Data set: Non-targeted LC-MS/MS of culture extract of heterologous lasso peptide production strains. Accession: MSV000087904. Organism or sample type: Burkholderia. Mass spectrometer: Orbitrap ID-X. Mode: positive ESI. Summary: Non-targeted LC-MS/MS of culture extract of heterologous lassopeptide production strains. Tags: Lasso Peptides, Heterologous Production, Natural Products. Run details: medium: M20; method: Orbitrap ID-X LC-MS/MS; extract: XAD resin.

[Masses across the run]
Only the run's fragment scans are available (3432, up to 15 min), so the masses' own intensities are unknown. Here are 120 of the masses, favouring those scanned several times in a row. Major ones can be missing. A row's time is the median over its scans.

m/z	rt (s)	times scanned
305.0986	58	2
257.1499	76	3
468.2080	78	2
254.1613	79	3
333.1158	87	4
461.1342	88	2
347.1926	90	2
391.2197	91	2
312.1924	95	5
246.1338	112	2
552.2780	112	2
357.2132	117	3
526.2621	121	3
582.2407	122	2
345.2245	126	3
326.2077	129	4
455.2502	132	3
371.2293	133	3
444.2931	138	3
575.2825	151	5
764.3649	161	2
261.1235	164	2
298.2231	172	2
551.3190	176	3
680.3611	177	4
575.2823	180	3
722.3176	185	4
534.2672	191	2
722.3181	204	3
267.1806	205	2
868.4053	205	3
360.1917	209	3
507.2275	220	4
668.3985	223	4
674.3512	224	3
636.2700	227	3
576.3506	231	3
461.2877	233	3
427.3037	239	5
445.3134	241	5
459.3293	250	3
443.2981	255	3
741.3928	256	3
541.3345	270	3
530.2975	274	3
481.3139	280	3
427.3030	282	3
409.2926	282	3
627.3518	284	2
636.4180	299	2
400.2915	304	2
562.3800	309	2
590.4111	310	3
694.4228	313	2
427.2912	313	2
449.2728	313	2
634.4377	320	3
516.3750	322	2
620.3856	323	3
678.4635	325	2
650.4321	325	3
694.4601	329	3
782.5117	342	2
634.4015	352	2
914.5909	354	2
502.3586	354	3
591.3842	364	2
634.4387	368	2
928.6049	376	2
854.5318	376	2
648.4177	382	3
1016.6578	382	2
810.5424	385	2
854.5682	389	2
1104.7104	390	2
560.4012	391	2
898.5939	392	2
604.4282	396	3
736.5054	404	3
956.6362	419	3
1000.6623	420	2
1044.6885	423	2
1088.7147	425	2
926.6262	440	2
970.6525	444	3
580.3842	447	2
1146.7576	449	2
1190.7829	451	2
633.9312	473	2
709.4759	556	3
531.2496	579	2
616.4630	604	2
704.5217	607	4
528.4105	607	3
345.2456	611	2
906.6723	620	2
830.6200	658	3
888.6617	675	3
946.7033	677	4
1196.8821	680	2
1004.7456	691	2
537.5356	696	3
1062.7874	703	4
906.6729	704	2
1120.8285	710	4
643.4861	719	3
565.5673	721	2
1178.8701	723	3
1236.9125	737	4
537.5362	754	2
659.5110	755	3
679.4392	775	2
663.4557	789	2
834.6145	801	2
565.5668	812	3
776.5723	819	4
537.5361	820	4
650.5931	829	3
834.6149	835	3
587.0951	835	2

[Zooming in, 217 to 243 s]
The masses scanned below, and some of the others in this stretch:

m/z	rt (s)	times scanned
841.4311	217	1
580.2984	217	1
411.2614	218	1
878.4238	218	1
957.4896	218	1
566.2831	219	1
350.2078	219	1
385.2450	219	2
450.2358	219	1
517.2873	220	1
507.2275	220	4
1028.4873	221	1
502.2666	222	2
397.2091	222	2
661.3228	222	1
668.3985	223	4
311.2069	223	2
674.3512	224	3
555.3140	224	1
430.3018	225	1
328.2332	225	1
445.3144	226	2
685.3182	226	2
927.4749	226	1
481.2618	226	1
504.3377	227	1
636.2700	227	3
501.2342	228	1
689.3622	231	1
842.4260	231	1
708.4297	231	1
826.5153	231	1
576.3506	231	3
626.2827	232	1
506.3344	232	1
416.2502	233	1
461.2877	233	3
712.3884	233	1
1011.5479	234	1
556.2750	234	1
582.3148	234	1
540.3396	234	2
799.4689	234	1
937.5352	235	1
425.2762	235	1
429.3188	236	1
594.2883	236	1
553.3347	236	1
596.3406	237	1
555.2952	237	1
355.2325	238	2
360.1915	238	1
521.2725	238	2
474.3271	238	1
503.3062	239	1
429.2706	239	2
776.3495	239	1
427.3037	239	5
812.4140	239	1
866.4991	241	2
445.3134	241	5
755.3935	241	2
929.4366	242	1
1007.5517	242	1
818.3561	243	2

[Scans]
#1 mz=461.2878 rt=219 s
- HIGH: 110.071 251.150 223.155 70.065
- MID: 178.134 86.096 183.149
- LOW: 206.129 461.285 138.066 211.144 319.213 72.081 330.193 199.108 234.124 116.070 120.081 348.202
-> Best ion formula, uncertain: C23H37N6O4+. Another ion of the same compound would help confirm this. Estimated probability 0.68.
Annotated peaks: 461.285 C23H37N6O4+ precursor | 251.150 C12H19N4O2+ | 223.155 C11H19N4O+ | 206.129 C11H16N3O+ | 183.149 C10H19N2O+ | 178.134 C10H16N3+ | 110.071 C5H8N3+ | 86.096 C5H12N+ | 70.065 C4H8N+

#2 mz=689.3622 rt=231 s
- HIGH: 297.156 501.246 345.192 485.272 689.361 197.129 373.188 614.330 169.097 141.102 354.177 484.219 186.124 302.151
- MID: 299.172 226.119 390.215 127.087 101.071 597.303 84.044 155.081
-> Best ion formula, uncertain: C32H49N8O9+. Estimated probability 0.63.
Annotated peaks: 689.361 C32H49N8O9+ precursor | 614.330 C30H44N7O7+ (loss of C2H5NO2) | 597.303 C30H41N6O7+ (loss of C2H8N2O2) | 485.272 C21H37N6O7+ | 484.219 C24H30N5O6+ | 354.177 C15H24N5O5+ | 345.192 C18H25N4O3+ | 302.151 C16H20N3O3+ | 226.119 C10H16N3O3+ | 197.129 C10H17N2O2+ | 186.124 C8H16N3O2+ | 169.097 C8H13N2O2+ | 155.081 C7H11N2O2+ | 141.102 C7H13N2O+ | 127.087 C6H11N2O+ | 101.071 C4H9N2O+ | 84.044 C4H6NO+

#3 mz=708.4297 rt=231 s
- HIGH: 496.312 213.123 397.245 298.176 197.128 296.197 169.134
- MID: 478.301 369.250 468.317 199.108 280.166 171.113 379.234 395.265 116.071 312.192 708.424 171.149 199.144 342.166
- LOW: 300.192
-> [M+H]+ of C34H57N7O9; probably CC(C)C(NC(=O)C(NC(=O)C1CCCN1C(=O)C(N)C(C)O)C(C)C)C(=O)NC(C(=O)N1CCCC1C(=O)N1CCCC1C(=O)O)C(C)C or a near isomer. Estimated probability 0.79. Likely class: Polypeptides.
Annotated peaks: 708.424 C34H58N7O9+ precursor | 496.312 C24H42N5O6+ | 296.197 C15H26N3O3+ | 280.166 C14H22N3O3+ | 213.123 C10H17N2O3+ | 199.144 C10H19N2O2+ | 199.108 C9H15N2O3+ | 197.128 C10H17N2O2+ | 171.149 C9H19N2O+ | 171.113 C8H15N2O2+ | 169.134 C9H17N2O+ | 116.071 C5H10NO2+

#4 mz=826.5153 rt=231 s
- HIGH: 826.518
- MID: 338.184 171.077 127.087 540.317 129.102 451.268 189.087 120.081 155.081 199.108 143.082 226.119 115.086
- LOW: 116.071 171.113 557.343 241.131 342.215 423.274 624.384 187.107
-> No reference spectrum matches. Formula: undetermined. Low-mass fragments fit 171.077 C7H11N2O3+, 155.081 C7H11N2O2+, 143.082 C6H11N2O2+, 129.102 C6H13N2O+, 127.087 C6H11N2O+, 120.081 C8H10N+, 116.071 C5H10NO2+, 115.086 C5H11N2O+. Often a marker: 120.081 (phenylalanine immonium); isomers are possible.

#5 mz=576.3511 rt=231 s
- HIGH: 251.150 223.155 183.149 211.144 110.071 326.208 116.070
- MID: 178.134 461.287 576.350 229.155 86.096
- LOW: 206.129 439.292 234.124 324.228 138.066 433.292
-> Ion C28H46N7O6+, likely [M+H]+ of C28H45N7O6; structure open. Estimated probability 0.99. Likely class: Polypeptides.
Annotated peaks: 576.350 C28H46N7O6+ precursor | 461.287 C23H37N6O4+ | 251.150 C12H19N4O2+ | 229.155 C11H21N2O3+ | 223.155 C11H19N4O+ | 211.144 C11H19N2O2+ | 206.129 C11H16N3O+ | 183.149 C10H19N2O+ | 178.134 C10H16N3+ | 116.070 C5H10NO2+ | 110.071 C5H8N3+ | 86.096 C5H12N+

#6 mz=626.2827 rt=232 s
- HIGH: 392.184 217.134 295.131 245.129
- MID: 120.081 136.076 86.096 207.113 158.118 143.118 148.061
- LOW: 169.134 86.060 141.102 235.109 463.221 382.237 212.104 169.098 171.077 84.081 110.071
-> Ion C31H40N5O9+, likely [M+H]+ of C31H39N5O9; structure open. Estimated probability 0.83. Likely class: Polypeptides.
Annotated peaks: 295.131 C17H17N3O2+• | 245.129 C14H17N2O2+ | 217.134 C13H17N2O+ | 207.113 C11H15N2O2+ | 169.134 C9H17N2O+ | 158.118 C8H16NO2+ | 143.118 C7H15N2O+ | 141.102 C7H13N2O+ | 136.076 C8H10NO+ | 120.081 C8H10N+ | 86.096 C5H12N+ | 86.060 C4H8NO+
Chance of each structure for C31H39N5O9 [M+H]+: 0.10 CC(NC(=O)C(N)Cc1ccc(O)cc1)C(=O)N1CCCC1C(=O)NC(Cc1ccccc1)C(=O)NC(CCC(=O)O)C(=O)O (in silico) | 0.90 something else

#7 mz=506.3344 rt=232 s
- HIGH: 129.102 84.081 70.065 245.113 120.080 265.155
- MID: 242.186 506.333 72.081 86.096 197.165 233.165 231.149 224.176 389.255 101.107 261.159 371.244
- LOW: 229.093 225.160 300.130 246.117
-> Ion C26H44N5O5+, likely [M+H]+ of C26H43N5O5; structure open. Estimated probability 0.93. Likely class: Polypeptides.
Annotated peaks: 506.333 C26H44N5O5+ precursor | 389.255 C21H33N4O3+ | 371.244 C21H31N4O2+ | 265.155 C14H21N2O3+ | 261.159 C15H21N2O2+ | 245.113 C10H17N2O5+ | 242.186 C12H24N3O2+ | 233.165 C14H21N2O+ | 231.149 C14H19N2O+ | 229.093 C8H13N4O4+ | 225.160 C12H21N2O2+ | 224.176 C12H22N3O+ | 197.165 C11H21N2O+ | 129.102 C6H13N2O+ | 120.080 C8H10N+ | 101.107 C5H13N2+ | 86.096 C5H12N+ | 84.081 C5H10N+ | 72.081 C4H10N+ | 70.065 C4H8N+

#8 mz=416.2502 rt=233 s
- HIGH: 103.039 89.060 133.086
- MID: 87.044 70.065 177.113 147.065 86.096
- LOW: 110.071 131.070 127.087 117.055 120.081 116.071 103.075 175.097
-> Ion C17H38NO10+, likely [M+NH4]+ of C17H34O10; structure open. Estimated probability 0.92.
Annotated peaks: 177.113 C8H17O4+ | 147.065 C6H11O4+ | 103.039 C4H7O3+ | 89.060 C4H9O2+ | 87.044 C4H7O2+
Chance of each structure for C17H34O10 [M+NH4]+: 0.37 COC(=O)COCCOCCOCCOCCOCCOCCOCCO | 0.07 O=C(O)CCOCCOCCOCCOCCOCCOCCOCCO | 0.56 something else

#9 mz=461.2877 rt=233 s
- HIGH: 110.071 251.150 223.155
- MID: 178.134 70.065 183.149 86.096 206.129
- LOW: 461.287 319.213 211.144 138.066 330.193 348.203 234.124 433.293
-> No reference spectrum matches. Candidate ion formulas, none certain: C23H37N6O4+ 0.16. Low-mass fragments fit 110.071 C5H8N3+, 86.096 C5H12N+, 70.065 C4H8N+. Often a marker: 110.071 (histidine immonium); isomers are possible.

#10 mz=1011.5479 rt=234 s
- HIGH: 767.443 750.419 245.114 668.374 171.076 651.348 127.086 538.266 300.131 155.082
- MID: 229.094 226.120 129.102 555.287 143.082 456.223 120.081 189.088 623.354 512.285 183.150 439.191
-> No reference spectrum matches. Formula: undetermined. Low-mass fragments fit 171.076 C7H11N2O3+, 155.082 C7H11N2O2+, 143.082 C6H11N2O2+, 129.102 C6H13N2O+, 127.086 C6H11N2O+, 120.081 C8H10N+. Often a marker: 120.081 (phenylalanine immonium); isomers are possible.

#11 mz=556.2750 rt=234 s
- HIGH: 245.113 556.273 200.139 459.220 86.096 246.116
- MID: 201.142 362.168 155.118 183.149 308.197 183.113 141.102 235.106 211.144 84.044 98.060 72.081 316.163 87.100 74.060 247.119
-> Ion C26H39N5NaO7+, likely [M+Na]+ of C26H39N5O7; structure open. A better scan would help confirm this. Estimated probability 0.84.
Annotated peaks: 556.273 C26H39N5NaO7+ precursor | 459.220 C21H32N4NaO6+ (loss of C5H7NO) | 316.163 C15H23N3NaO3+ | 245.113 C10H17N2O5+ | 235.106 C10H16N2NaO3+ | 211.144 C11H19N2O2+ | 200.139 C9H18N3O2+ | 183.149 C10H19N2O+ | 183.113 C9H15N2O2+ | 155.118 C8H15N2O+ | 141.102 C7H13N2O+ | 98.060 C5H8NO+ | 86.096 C5H12N+ | 84.044 C4H6NO+ | 74.060 C3H8NO+ | 72.081 C4H10N+
Chance of each structure for C26H39N5O7 [M+Na]+: 0.07 CCC(C)C(NC(=O)C1CCCN1C(=O)C1CCC(=O)N1)C(=O)N1CCCC1C(=O)N1CCCC1C(=O)O (in silico) | 0.03 CC(C)CC(NC(=O)C1CCCN1C(=O)C1CCC(=O)N1)C(=O)N1CCCC1C(=O)N1CCCC1C(=O)O (in silico) | 0.90 something else

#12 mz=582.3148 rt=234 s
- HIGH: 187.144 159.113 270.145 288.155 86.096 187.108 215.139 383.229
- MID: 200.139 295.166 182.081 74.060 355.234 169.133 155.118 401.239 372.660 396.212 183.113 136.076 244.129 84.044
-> Ion C27H44N5O9+, likely [M+H]+ of C27H43N5O9; structure open. Estimated probability 0.99.
Annotated peaks: 401.239 C18H33N4O6+ | 396.212 C19H30N3O6+ | 295.166 C15H23N2O4+ | 288.155 C12H22N3O5+ | 270.145 C12H20N3O4+ | 244.129 C10H18N3O4+ | 215.139 C10H19N2O3+ | 200.139 C9H18N3O2+ | 187.144 C9H19N2O2+ | 187.108 C8H15N2O3+ | 183.113 C9H15N2O2+ | 182.081 C9H12NO3+ | 169.133 C9H17N2O+ | 159.113 C7H15N2O2+ | 155.118 C8H15N2O+ | 136.076 C8H10NO+ | 86.096 C5H12N+ | 84.044 C4H6NO+ | 74.060 C3H8NO+

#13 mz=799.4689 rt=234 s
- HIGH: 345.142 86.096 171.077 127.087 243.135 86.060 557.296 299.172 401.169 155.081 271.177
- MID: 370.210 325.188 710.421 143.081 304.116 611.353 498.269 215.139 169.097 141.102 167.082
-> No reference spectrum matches. Formula: undetermined. Low-mass fragments fit 171.077 C7H11N2O3+, 169.097 C8H13N2O2+, 167.082 C8H11N2O2+, 155.081 C7H11N2O2+, 143.081 C6H11N2O2+, 141.102 C7H13N2O+, 127.087 C6H11N2O+, 86.096 C5H12N+, 86.060 C4H8NO+. Often a marker: 86.096 (leucine or isoleucine immonium); isomers are possible.

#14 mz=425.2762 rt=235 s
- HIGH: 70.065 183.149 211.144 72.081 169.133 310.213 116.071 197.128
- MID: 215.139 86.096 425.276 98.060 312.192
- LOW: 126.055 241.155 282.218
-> Ion C21H37N4O5+, likely [M+H]+ of C21H36N4O5; structure open. Estimated probability 1.00.
Annotated peaks: 425.276 C21H37N4O5+ precursor | 312.192 C15H26N3O4+ | 310.213 C16H28N3O3+ | 215.139 C10H19N2O3+ | 211.144 C11H19N2O2+ | 197.128 C10H17N2O2+ | 183.149 C10H19N2O+ | 169.133 C9H17N2O+ | 126.055 C6H8NO2+ | 116.071 C5H10NO2+ | 98.060 C5H8NO+ | 86.096 C5H12N+ | 72.081 C4H10N+ | 70.065 C4H8N+
Chance of each structure for C21H36N4O5 [M+H]+: 0.11 CC(C)CC(N)C(=O)N1CCCC1C(=O)NC(C(=O)N1CCCC1C(=O)O)C(C)C (in silico) | 0.03 CCC(C)C(N)C(=O)N1CCCC1C(=O)NC(C(=O)N1CCCC1C(=O)O)C(C)C (in silico) | 0.86 something else

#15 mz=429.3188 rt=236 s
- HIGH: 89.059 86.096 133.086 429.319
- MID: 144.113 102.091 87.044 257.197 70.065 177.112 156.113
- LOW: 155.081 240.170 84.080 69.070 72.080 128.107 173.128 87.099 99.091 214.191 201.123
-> Ion C20H41N6O4+, likely [M+H]+ of C20H40N6O4; structure open. Estimated probability 0.91. Likely class: Carboxylic acids and derivatives. A better scan would help confirm this.
Annotated peaks: 429.319 C20H41N6O4+ precursor | 257.197 C12H25N4O2+ | 240.170 C12H22N3O2+ | 156.113 C7H14N3O+ | 155.081 C7H11N2O2+ | 144.113 C6H14N3O+ | 102.091 C5H12NO+ | 87.044 C4H7O2+ | 86.096 C5H12N+ | 84.080 C5H10N+ | 70.065 C4H8N+
Chance of each structure for C20H40N6O4 [M+H]+: 0.17 Acetyl-leucyl-leucyl-argininol, CC(=O)NC(CC(C)C)C(=O)NC(CC(C)C)C(=O)NC(CO)CCCNC(=N)N | 0.09 Acetyl-leucyl-isoleucyl-argininol, CCC(C)C(NC(=O)C(CC(C)C)NC(C)=O)C(=O)NC(CO)CCCNC(=N)N | 0.74 something else

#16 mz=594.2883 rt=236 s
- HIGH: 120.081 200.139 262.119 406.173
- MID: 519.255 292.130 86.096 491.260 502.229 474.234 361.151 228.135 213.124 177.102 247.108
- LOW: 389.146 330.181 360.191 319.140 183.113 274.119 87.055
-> Ion C26H40N7O9+, likely [M+H]+ of C26H39N7O9; structure open. Estimated probability 0.99. Likely class: Polypeptides.
Annotated peaks: 519.255 C24H35N6O7+ (loss of C2H5NO2) | 502.229 C24H32N5O7+ (loss of C2H8N2O2) | 491.260 C23H35N6O6+ | 474.234 C23H32N5O6+ | 406.173 C18H24N5O6+ | 389.146 C18H21N4O6+ | 360.191 C19H26N3O4+ | 330.181 C18H24N3O3+ | 319.140 C15H19N4O4+ | 274.119 C14H16N3O3+ | 262.119 C13H16N3O3+ | 247.108 C13H15N2O3+ | 228.135 C10H18N3O3+ | 213.124 C10H17N2O3+ | 200.139 C9H18N3O2+ | 183.113 C9H15N2O2+ | 177.102 C10H13N2O+ | 120.081 C8H10N+ | 86.096 C5H12N+

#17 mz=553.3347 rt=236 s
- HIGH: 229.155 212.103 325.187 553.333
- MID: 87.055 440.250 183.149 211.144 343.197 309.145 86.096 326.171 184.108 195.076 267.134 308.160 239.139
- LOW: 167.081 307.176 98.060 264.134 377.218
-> Ion C26H45N6O7+, likely [M+H]+ of C26H44N6O7; structure open. Estimated probability 0.98.
Annotated peaks: 553.333 C26H45N6O7+ precursor | 440.250 C20H34N5O6+ | 343.197 C15H27N4O5+ | 326.171 C15H24N3O5+ | 325.187 C15H25N4O4+ | 309.145 C15H21N2O5+ | 308.160 C15H22N3O4+ | 267.134 C13H19N2O4+ | 239.139 C12H19N2O3+ | 229.155 C11H21N2O3+ | 212.103 C9H14N3O3+ | 211.144 C11H19N2O2+ | 195.076 C9H11N2O3+ | 184.108 C8H14N3O2+ | 183.149 C10H19N2O+ | 167.081 C8H11N2O2+ | 87.055 C3H7N2O+ | 86.096 C5H12N+

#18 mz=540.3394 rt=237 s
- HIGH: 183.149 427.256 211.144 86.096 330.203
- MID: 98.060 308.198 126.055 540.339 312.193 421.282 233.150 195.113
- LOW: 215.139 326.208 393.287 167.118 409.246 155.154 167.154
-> Ion C26H46N5O7+, likely [M+H]+ of C26H45N5O7; structure open. Estimated probability 1.00. Likely class: Polypeptides.
Annotated peaks: 540.339 C26H46N5O7+ precursor | 427.256 C20H35N4O6+ | 330.203 C15H28N3O5+ | 312.193 C15H26N3O4+ | 308.198 C16H26N3O3+ | 233.150 C10H21N2O4+ | 211.144 C11H19N2O2+ | 195.113 C10H15N2O2+ | 183.149 C10H19N2O+ | 126.055 C6H8NO2+ | 98.060 C5H8NO+ | 86.096 C5H12N+
Chance of each structure for C26H45N5O7 [M+H]+: 0.46 CCC(C)C(N)C(=O)N1CCCC1C(=O)N1CCCC1C(=O)NC(CC(C)C)C(=O)NC(C(=O)O)C(C)O | 0.04 CCC(C)C(N)C(=O)N1CCCC1C(=O)N1CCCC1C(=O)NC(C(=O)NC(C(=O)O)C(C)O)C(C)CC (in silico) | 0.03 CC(C)CC(N)C(=O)N1CCCC1C(=O)N1CCCC1C(=O)NC(CC(C)C)C(=O)NC(C(=O)O)C(C)O (in silico) | 0.47 something else

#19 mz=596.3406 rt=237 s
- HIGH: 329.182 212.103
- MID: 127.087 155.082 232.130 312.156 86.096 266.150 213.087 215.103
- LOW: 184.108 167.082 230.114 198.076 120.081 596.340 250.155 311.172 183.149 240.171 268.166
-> Ion C27H46N7O8+, likely [M+H]+ of C27H45N7O8; structure open. Estimated probability 0.96.
Annotated peaks: 596.340 C27H46N7O8+ precursor | 329.182 C14H25N4O5+ | 266.150 C13H20N3O3+ | 212.103 C9H14N3O3+ | 184.108 C8H14N3O2+ | 155.082 C7H11N2O2+ | 127.087 C6H11N2O+ | 86.096 C5H12N+

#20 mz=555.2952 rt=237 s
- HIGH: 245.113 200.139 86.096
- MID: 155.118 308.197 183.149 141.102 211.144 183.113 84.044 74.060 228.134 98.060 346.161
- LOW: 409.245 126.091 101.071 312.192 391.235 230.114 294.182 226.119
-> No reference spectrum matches. Formula: undetermined. Low-mass fragments fit 155.118 C8H15N2O+, 141.102 C7H13N2O+, 98.060 C5H8NO+, 86.096 C5H12N+, 84.044 C4H6NO+, 74.060 C3H8NO+. Often a marker: 86.096 (leucine or isoleucine immonium); isomers are possible.

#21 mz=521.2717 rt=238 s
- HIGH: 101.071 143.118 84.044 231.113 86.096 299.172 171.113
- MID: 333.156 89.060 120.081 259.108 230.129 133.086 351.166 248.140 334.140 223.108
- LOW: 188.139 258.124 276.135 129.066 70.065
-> Ion C24H37N6O7+, likely [M+H]+ of C24H36N6O7; structure open. Estimated probability 1.00. Likely class: Polypeptides.
Annotated peaks: 351.166 C16H23N4O5+ | 334.140 C16H20N3O5+ | 333.156 C16H21N4O4+ | 299.172 C13H23N4O4+ | 259.108 C14H15N2O3+ | 258.124 C14H16N3O2+ | 248.140 C13H18N3O2+ | 231.113 C13H15N2O2+ | 230.129 C13H16N3O+ | 223.108 C11H15N2O3+ | 188.139 C8H18N3O2+ | 171.113 C8H15N2O2+ | 143.118 C7H15N2O+ | 120.081 C8H10N+ | 101.071 C4H9N2O+ | 86.096 C5H12N+ | 84.044 C4H6NO+

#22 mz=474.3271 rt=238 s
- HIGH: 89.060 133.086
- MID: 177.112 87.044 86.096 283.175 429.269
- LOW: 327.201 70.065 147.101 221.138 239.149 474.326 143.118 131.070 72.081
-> Ion C21H48NO10+, likely [M+NH4]+ of C21H44O10; structure open. Estimated probability 0.93. Likely class: Organooxygen compounds.
Annotated peaks: 474.326 C21H48NO10+ precursor | 429.269 C19H41O10+ (loss of C2H7N) | 327.201 C14H31O8+ | 283.175 C12H27O7+ | 177.112 C8H17O4+ | 89.060 C4H9O2+ | 87.044 C4H7O2+
Chance of each structure for C21H44O10 [M+NH4]+: 0.10 CCCOCCOCCOCCOCCOCCOCCOCCOCCOCCO | 0.08 CC(O)COC(C)COC(C)COCCOCCOCCOCCOCCOCCO (in silico) | 0.07 CC(CO)OCC(C)OCC(C)OCCOCCOCCOCCOCCOCCO (in silico) | 0.03 CC(C)OCCOCCOCCOCCOCCOCCOCCOCCOCCO | 0.72 something else

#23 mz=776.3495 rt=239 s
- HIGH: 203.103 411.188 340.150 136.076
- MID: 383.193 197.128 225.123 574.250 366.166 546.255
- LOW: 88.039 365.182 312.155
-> Ion C35H50N7O13+, likely [M+H]+ of C35H49N7O13; structure open. Estimated probability 0.95. Likely class: Polypeptides.
Annotated peaks: 225.123 C11H17N2O3+ | 203.103 C8H15N2O4+ | 197.128 C10H17N2O2+ | 136.076 C8H10NO+
Chance of each structure for C35H49N7O13 [M+H]+: 0.10 CC(C)CC(NC(=O)C1CCC(=O)N1)C(=O)NC(CC(=O)O)C(=O)NC(C)C(=O)NC(Cc1ccc(O)cc1)C(=O)N1CCCC1C(=O)NC(CO)C(=O)O (in silico) | 0.90 something else

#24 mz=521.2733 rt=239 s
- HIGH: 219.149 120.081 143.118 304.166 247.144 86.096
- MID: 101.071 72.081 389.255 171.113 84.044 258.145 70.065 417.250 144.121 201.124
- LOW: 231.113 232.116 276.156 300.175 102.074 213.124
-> Best ion formula, uncertain: C24H37N6O7+. Estimated probability 0.54.
Annotated peaks: 417.250 C22H33N4O4+ | 389.255 C21H33N4O3+ | 304.166 C16H22N3O3+ | 276.156 C11H22N3O5+ | 258.145 C11H20N3O4+ | 247.144 C14H19N2O2+ | 231.113 C13H15N2O2+ | 219.149 C13H19N2O+ | 201.124 C9H17N2O3+ | 171.113 C8H15N2O2+ | 143.118 C7H15N2O+ | 120.081 C8H10N+ | 101.071 C4H9N2O+ | 86.096 C5H12N+ | 84.044 C4H6NO+ | 72.081 C4H10N+ | 70.065 C4H8N+

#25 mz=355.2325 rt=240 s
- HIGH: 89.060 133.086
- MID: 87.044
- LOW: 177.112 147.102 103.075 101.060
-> Ion C16H35O8+, likely [M+H]+ of C16H34O8; structure open. Estimated probability 0.98. Likely class: Organooxygen compounds.
Annotated peaks: 89.060 C4H9O2+ | 87.044 C4H7O2+
Chance of each structure for C16H34O8 [M+H]+: 0.23 COCCOCCOCCOCCOCCOCCOCCOC | 0.05 COCCOCCOCCOCCOCCOCCOCCCO | 0.72 something else

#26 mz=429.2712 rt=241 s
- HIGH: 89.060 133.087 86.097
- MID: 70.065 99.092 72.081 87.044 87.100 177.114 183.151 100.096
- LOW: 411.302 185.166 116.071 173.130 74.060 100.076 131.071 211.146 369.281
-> Ion C20H37N4O6+, likely [M+H]+ of C20H36N4O6; structure open. A better scan would help confirm this. Estimated probability 0.93.
Annotated peaks: 177.114 C9H13N4+ | 99.092 C5H11N2+ | 89.060 C4H9O2+ | 87.044 C4H7O2+ | 86.097 C5H12N+ | 72.081 C4H10N+ | 70.065 C4H8N+

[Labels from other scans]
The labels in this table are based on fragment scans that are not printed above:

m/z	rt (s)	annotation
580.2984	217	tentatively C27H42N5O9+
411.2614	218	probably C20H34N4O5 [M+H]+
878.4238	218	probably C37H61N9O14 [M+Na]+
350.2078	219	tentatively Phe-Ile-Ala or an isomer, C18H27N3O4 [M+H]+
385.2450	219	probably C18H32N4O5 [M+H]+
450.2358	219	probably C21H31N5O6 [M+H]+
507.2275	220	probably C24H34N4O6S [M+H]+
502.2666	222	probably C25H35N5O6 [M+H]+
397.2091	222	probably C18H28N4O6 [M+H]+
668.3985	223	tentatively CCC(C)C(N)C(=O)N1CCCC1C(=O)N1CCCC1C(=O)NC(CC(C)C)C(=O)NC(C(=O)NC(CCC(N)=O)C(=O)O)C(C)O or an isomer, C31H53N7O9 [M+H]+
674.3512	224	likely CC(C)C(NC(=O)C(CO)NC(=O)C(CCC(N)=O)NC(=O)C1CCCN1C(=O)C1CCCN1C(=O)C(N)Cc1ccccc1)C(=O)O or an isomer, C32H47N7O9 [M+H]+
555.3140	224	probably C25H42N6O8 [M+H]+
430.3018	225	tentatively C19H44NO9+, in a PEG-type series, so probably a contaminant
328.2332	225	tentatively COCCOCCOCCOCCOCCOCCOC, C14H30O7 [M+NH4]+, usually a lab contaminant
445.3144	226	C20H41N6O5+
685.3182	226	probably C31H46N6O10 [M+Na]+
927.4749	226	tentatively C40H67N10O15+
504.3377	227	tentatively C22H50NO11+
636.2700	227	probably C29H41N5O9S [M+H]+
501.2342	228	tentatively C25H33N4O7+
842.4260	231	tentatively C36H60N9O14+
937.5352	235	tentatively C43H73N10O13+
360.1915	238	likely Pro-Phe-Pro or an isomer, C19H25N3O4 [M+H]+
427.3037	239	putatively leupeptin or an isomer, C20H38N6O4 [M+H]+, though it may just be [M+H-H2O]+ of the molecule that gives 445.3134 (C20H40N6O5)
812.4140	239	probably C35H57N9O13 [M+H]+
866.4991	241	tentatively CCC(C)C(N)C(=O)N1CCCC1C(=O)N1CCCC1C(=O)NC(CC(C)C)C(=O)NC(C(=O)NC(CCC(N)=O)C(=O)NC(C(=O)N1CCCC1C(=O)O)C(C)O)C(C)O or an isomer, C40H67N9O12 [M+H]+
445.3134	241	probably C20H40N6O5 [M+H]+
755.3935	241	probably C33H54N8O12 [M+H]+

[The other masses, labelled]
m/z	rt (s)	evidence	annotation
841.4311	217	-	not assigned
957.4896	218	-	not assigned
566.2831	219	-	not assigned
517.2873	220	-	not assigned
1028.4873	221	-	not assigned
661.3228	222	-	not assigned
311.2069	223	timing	probably [M+H]+ of the molecule that gives 328.2332 (tentatively COCCOCCOCCOCCOCCOCCOC), usually a lab contaminant
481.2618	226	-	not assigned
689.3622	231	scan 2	tentatively C32H49N8O9+
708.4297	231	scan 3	likely CC(C)C(NC(=O)C(NC(=O)C1CCCN1C(=O)C(N)C(C)O)C(C)C)C(=O)NC(C(=O)N1CCCC1C(=O)N1CCCC1C(=O)O)C(C)C or an isomer, C34H57N7O9 [M+H]+
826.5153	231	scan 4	not assigned
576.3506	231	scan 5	probably C28H45N7O6 [M+H]+
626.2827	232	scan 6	probably C31H39N5O9 [M+H]+
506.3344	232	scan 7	probably C26H43N5O5 [M+H]+
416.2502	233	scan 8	probably C17H34O10 [M+NH4]+
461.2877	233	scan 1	tentatively C23H37N6O4+
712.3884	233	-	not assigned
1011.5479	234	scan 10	not assigned
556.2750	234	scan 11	probably C26H39N5O7 [M+Na]+
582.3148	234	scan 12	probably C27H43N5O9 [M+H]+
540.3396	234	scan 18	probably C26H45N5O7 [M+H]+
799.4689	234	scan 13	not assigned
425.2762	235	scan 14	probably C21H36N4O5 [M+H]+
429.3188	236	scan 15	probably C20H40N6O4 [M+H]+
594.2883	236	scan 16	probably C26H39N7O9 [M+H]+
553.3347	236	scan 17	probably C26H44N6O7 [M+H]+
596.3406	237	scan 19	probably C27H45N7O8 [M+H]+
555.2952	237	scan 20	not assigned
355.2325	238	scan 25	probably C16H34O8 [M+H]+
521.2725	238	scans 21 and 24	probably C24H36N6O7 [M+H]+
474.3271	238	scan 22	probably C21H44O10 [M+NH4]+, in a PEG-type series, so probably a contaminant
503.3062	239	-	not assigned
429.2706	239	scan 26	probably C20H36N4O6 [M+H]+
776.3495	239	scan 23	probably C35H49N7O13 [M+H]+
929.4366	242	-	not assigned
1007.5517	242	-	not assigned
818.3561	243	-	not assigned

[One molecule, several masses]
- At 225 s, 2 masses probably come from one molecule, tentatively COCCOCCOCCOCCOCCOCCOC (C14H30O7), usually a lab contaminant: 328.2332 [M+NH4]+ and 311.2069 [M+H]+.